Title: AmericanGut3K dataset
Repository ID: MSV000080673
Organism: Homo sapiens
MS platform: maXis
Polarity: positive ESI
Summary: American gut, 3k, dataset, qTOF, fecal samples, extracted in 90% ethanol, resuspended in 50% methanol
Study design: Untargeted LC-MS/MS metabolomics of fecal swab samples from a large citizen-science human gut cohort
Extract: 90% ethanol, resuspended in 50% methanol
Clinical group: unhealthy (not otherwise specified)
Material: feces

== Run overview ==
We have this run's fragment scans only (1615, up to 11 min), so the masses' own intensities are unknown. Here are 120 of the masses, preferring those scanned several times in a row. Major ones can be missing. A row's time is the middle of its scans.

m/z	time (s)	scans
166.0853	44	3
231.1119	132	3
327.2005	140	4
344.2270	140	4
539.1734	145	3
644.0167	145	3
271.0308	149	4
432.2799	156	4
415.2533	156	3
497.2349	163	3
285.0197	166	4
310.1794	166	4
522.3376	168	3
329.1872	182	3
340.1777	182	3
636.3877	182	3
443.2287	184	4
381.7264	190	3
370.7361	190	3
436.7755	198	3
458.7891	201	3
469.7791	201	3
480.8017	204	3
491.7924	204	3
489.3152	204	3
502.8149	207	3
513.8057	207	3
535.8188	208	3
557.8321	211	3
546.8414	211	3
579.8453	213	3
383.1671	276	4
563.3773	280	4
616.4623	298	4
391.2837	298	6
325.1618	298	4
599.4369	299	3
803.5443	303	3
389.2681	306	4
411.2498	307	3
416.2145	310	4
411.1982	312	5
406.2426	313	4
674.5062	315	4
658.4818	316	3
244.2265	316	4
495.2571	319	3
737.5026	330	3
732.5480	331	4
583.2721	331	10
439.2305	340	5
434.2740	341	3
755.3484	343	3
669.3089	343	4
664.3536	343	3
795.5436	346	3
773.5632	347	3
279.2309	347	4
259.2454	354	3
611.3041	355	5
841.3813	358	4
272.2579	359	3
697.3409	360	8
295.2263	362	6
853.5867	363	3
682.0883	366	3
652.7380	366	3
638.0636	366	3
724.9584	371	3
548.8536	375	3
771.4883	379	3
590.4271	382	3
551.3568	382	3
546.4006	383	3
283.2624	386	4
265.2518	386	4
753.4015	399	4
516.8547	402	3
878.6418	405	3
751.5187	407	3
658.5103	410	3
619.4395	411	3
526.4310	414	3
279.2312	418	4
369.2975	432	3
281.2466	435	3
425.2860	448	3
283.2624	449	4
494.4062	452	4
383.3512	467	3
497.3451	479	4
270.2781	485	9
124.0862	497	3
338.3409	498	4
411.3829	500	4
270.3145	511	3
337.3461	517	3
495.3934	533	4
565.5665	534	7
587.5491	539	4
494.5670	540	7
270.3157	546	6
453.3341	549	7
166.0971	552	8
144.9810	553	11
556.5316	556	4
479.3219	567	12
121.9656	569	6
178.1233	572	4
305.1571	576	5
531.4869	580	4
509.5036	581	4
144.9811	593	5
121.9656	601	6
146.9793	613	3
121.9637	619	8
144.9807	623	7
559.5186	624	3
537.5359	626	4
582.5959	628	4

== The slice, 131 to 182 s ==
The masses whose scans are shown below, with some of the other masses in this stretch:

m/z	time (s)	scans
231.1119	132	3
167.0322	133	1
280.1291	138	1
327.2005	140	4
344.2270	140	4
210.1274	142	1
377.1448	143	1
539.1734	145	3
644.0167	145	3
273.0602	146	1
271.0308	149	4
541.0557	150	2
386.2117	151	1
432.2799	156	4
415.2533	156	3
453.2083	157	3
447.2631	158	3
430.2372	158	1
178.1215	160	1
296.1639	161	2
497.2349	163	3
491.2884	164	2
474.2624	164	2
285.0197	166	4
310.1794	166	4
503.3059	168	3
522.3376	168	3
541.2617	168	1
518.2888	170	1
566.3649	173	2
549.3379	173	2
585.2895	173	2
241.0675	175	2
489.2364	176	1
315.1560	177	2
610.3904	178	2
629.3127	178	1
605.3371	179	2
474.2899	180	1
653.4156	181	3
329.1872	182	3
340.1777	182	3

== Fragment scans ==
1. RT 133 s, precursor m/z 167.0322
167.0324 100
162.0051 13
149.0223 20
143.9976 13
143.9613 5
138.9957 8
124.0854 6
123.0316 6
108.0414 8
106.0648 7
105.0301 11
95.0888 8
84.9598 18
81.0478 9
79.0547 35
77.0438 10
Mass differences fit H2O to 149.0223.

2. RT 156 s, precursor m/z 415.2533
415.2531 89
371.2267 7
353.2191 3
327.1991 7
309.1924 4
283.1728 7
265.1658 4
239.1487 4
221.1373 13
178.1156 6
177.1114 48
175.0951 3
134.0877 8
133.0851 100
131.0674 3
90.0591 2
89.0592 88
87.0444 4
Fragment formulas: 371.2267 C16H35O9+, 283.1728 C12H27O7+, 89.0592 C4H9O2+. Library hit: Nonaethylene glycol; C18H38O10; [M+H]+; OCCOCCOCCOCCOCCOCCOCCOCCOCCO. Belongs to Organooxygen compounds.

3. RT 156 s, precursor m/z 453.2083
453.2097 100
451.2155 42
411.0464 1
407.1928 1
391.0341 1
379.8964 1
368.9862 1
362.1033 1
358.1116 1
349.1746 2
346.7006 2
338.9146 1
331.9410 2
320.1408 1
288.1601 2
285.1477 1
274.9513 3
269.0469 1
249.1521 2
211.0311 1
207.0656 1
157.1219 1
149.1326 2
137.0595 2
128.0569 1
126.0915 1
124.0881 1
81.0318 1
Elutes with scan 2, and the two masses fit one molecule, C18H38O10, as [M+H]+ there and [M+K]+ here. The ion is then C18H38KO10+.

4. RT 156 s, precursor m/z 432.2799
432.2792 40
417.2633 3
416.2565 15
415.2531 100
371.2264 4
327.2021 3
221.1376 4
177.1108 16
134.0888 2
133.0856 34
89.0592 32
Comes out with scan 2, and the two masses fit one molecule, C18H38O10, as [M+H]+ there and [M+NH4]+ here. Mass differences fit NH3 to 415.2531. Assigned product ions: 415.2531 C18H39O10+, 89.0592 C4H9O2+. [M+NH4]+ of C18H38O10, probably Nonaethylene glycol, OCCOCCOCCOCCOCCOCCOCCOCCOCCO. (p = 0.87). Likely class: Organooxygen compounds.
Ranked candidates for C18H38O10 [M+NH4]+: Nonaethylene glycol, OCCOCCOCCOCCOCCOCCOCCOCCOCCO, p=87% | not listed, p=13%

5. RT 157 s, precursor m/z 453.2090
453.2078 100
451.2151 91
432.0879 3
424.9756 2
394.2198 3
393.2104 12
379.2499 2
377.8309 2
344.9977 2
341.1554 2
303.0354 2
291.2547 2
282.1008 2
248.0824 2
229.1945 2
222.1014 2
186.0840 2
Comes out with scan 2, and the two masses fit one molecule, C18H38O10, as [M+H]+ there and [M+K]+ here. The ion is then C18H38KO10+.

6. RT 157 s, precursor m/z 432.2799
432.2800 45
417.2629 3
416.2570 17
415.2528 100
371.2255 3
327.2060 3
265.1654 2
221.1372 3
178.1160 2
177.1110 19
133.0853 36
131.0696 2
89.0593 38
Elutes with scan 2, and together they fit one molecule, C18H38O10, as [M+H]+ there and [M+NH4]+ here. Mass differences fit NH3 to 415.2528. [M+NH4]+ of C18H38O10, probably Nonaethylene glycol, OCCOCCOCCOCCOCCOCCOCCOCCOCCO. (p = 0.87). Likely class: Organooxygen compounds.
Ranked candidates for C18H38O10 [M+NH4]+: Nonaethylene glycol, OCCOCCOCCOCCOCCOCCOCCOCCOCCO, p=87% | not listed, p=13%

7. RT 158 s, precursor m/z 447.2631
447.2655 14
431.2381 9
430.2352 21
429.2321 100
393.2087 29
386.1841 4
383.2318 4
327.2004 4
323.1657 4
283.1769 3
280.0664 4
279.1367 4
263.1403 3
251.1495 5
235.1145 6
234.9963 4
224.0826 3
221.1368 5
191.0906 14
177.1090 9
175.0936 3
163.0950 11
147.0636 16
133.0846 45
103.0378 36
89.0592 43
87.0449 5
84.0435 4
Low-mass fragments fit 103.0378 C4H7O3+, 89.0592 C4H9O2+, 87.0449 C4H7O2+. Possible markers: 89.0592 (polyethylene glycol unit).

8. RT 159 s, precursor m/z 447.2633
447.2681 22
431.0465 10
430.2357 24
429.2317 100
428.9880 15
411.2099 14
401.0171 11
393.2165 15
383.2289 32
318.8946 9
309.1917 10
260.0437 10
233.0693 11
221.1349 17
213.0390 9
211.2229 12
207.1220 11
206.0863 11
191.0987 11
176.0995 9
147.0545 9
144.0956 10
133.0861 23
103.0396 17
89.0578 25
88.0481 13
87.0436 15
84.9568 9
Low-mass fragments fit 103.0396 C4H7O3+, 87.0436 C4H7O2+.

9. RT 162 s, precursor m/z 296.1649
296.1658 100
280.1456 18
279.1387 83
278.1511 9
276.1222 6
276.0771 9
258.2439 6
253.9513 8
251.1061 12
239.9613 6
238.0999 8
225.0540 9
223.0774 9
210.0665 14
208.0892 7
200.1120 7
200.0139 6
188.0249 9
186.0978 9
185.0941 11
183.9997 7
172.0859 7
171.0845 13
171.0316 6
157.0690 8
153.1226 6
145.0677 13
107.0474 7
Ion formula C19H22NO2+; adduct and structure open. (p = 0.98)

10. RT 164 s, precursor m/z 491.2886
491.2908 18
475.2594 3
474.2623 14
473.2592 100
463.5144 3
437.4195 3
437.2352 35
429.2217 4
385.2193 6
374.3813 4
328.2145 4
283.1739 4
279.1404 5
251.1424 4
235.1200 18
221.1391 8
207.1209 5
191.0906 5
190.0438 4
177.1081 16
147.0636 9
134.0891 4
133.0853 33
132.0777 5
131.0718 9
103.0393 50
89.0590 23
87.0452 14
Best ion formula, uncertain: C28H44O5P+. The call may need more than this one scan.

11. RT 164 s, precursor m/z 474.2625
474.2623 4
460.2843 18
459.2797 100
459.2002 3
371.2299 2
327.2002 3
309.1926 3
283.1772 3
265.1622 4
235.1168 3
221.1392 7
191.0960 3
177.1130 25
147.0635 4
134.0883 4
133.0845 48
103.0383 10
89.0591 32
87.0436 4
Low-mass fragments fit 103.0383 C4H7O3+, 89.0591 C4H9O2+. Possible markers: 89.0591 (polyethylene glycol unit).

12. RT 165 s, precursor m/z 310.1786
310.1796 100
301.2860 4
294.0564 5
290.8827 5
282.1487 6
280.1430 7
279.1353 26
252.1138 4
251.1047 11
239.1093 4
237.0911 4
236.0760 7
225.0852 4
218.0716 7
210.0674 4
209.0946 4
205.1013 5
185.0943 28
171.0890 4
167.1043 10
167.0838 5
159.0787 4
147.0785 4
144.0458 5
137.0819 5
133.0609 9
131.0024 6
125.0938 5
Mass differences fit CH5N to 279.1353, C3H9N to 251.1047. Ion formula C20H24NO2+; adduct and structure open. A better scan would help confirm this.

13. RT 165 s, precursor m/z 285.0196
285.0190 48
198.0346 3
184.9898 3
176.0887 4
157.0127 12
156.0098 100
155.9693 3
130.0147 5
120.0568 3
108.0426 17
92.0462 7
[M+H]+ of C10H9ClN4O2S, probably Sulfachloropyridazine, Nc1ccc(S(=O)(=O)Nc2ccc(Cl)nn2)cc1. (p = 0.89). Likely class: Benzene and substituted derivatives.
Ranked candidates for C10H9ClN4O2S [M+H]+: Sulfachloropyridazine, Nc1ccc(S(=O)(=O)Nc2ccc(Cl)nn2)cc1, p=89% | Sulfaclozine, Nc1ccc(S(=O)(=O)Nc2cncc(Cl)n2)cc1, p=4% | not listed, p=7%

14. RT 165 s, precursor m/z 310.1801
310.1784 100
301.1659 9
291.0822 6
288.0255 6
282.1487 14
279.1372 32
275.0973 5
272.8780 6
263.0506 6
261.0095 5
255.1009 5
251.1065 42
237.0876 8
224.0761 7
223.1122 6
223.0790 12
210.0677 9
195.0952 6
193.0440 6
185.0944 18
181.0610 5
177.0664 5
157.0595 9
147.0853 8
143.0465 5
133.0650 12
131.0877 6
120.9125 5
Mass differences fit C2H4 to 282.1487, CH5N to 279.1372, C3H9N to 251.1065. Ion formula C20H24NO2+; adduct and structure open.

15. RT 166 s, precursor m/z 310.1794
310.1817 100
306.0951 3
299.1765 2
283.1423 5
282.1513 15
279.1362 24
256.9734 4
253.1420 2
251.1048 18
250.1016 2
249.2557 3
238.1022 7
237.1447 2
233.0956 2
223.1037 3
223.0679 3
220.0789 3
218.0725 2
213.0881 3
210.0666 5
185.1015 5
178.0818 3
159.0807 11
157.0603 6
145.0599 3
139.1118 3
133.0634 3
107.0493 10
Mass differences fit CH5N to 279.1362, C3H9N to 251.1048. Assigned ions: 279.1362 C19H19O2+, 251.1048 C17H15O2+, 233.0956 C17H13O+, 159.0807 C11H11O+, 139.1118 C9H15O+, 107.0493 C7H7O+. Ion formula C20H24NO2+; adduct and structure open.

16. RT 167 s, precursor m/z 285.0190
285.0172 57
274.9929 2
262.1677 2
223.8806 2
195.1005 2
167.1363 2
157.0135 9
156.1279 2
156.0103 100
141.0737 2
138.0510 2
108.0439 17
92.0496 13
Low-mass fragments fit 92.0496 C6H6N+. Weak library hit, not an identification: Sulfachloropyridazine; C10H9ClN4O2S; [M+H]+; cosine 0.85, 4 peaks.

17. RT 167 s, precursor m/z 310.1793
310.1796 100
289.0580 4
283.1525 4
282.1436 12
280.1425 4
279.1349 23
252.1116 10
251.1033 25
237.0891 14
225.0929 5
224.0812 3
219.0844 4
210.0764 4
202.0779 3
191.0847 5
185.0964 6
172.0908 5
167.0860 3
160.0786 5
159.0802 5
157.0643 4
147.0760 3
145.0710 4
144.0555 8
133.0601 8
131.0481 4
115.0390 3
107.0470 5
Ion formula C20H24NO2+; adduct and structure open. A better scan would help confirm this.

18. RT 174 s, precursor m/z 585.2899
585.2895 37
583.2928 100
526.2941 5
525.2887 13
Best ion formula, uncertain: C24H50KO13+. A better scan would help confirm this. Much of the strong signal is not assigned to this ion.

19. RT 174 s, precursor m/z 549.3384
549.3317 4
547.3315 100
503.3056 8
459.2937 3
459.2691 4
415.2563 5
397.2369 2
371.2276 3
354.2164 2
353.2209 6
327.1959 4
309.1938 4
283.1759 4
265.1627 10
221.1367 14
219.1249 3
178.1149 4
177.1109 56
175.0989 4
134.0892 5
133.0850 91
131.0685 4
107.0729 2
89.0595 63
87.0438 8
Low-mass fragments fit 89.0595 C4H9O2+, 87.0438 C4H7O2+. Possible markers: 89.0595 (polyethylene glycol unit).

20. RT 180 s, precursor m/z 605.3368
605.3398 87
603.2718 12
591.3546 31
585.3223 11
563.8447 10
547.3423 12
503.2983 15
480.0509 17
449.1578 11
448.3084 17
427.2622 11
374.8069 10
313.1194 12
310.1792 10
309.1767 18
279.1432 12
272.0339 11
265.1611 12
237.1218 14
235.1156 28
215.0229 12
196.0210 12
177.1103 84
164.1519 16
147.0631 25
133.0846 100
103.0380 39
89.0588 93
Assigned ions: 103.0380 C4H7O3+, 89.0588 C4H9O2+. Best ion formula, uncertain: C26H53O15+.

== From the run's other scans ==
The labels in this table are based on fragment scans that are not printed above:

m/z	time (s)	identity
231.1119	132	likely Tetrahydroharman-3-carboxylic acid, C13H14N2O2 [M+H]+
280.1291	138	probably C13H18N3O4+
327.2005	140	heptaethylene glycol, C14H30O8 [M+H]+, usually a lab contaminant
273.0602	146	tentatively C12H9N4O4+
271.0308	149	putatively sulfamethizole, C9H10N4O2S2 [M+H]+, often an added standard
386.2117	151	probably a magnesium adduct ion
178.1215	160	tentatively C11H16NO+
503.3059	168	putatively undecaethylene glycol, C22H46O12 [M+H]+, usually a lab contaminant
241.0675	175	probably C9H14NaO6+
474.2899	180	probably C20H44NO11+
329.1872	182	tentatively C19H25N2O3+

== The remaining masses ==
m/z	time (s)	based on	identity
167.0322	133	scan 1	not assigned
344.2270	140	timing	probably [M+NH4]+ of the molecule that gives 327.2005 (heptaethylene glycol), usually a lab contaminant
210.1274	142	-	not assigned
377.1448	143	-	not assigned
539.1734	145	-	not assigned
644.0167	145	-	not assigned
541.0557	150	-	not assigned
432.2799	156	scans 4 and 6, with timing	probably [M+NH4]+ of the molecule that gives 415.2533 (putatively Nonaethylene glycol), usually a lab contaminant
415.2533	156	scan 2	putatively Nonaethylene glycol, C18H38O10 [M+H]+, usually a lab contaminant
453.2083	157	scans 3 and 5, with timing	probably [M+K]+ of the molecule that gives 415.2533 (putatively Nonaethylene glycol), usually a lab contaminant
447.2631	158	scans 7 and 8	not assigned
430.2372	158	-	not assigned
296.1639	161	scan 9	C19H22NO2+
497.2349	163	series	probably an ethoxylated polymer, in a series 44.026 Da apart in neutral mass
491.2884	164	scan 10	tentatively C28H44O5P+
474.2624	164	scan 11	not assigned
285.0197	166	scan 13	likely Sulfachloropyridazine, C10H9ClN4O2S [M+H]+, often an added standard
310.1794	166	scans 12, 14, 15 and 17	probably C20H24NO2+
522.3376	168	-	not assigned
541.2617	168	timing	probably [M+K]+ of the molecule that gives 503.3059 (putatively undecaethylene glycol), usually a lab contaminant
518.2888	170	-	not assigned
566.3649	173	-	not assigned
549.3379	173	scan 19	not assigned
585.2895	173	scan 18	tentatively C24H50KO13+ (the spectrum may be mixed), in a PEG-type series, so probably a contaminant
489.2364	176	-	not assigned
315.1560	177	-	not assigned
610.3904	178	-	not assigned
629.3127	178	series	probably an ethoxylated polymer, in a series 44.026 Da apart in neutral mass
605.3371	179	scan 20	tentatively C26H53O15+
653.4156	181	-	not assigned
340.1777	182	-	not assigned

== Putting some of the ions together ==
- At 140 s, 2 masses probably come from one molecule, heptaethylene glycol (C14H30O8), usually a lab contaminant: 327.2005 [M+H]+ and 344.2270 [M+NH4]+.
- At 156 s, 3 masses probably come from one molecule, putatively Nonaethylene glycol (C18H38O10), usually a lab contaminant: 415.2533 [M+H]+, 432.2799 [M+NH4]+ and 453.2083 [M+K]+.
- At 168 s, 2 masses probably come from one molecule, putatively undecaethylene glycol (C22H46O12), usually a lab contaminant: 503.3059 [M+H]+ and 541.2617 [M+K]+.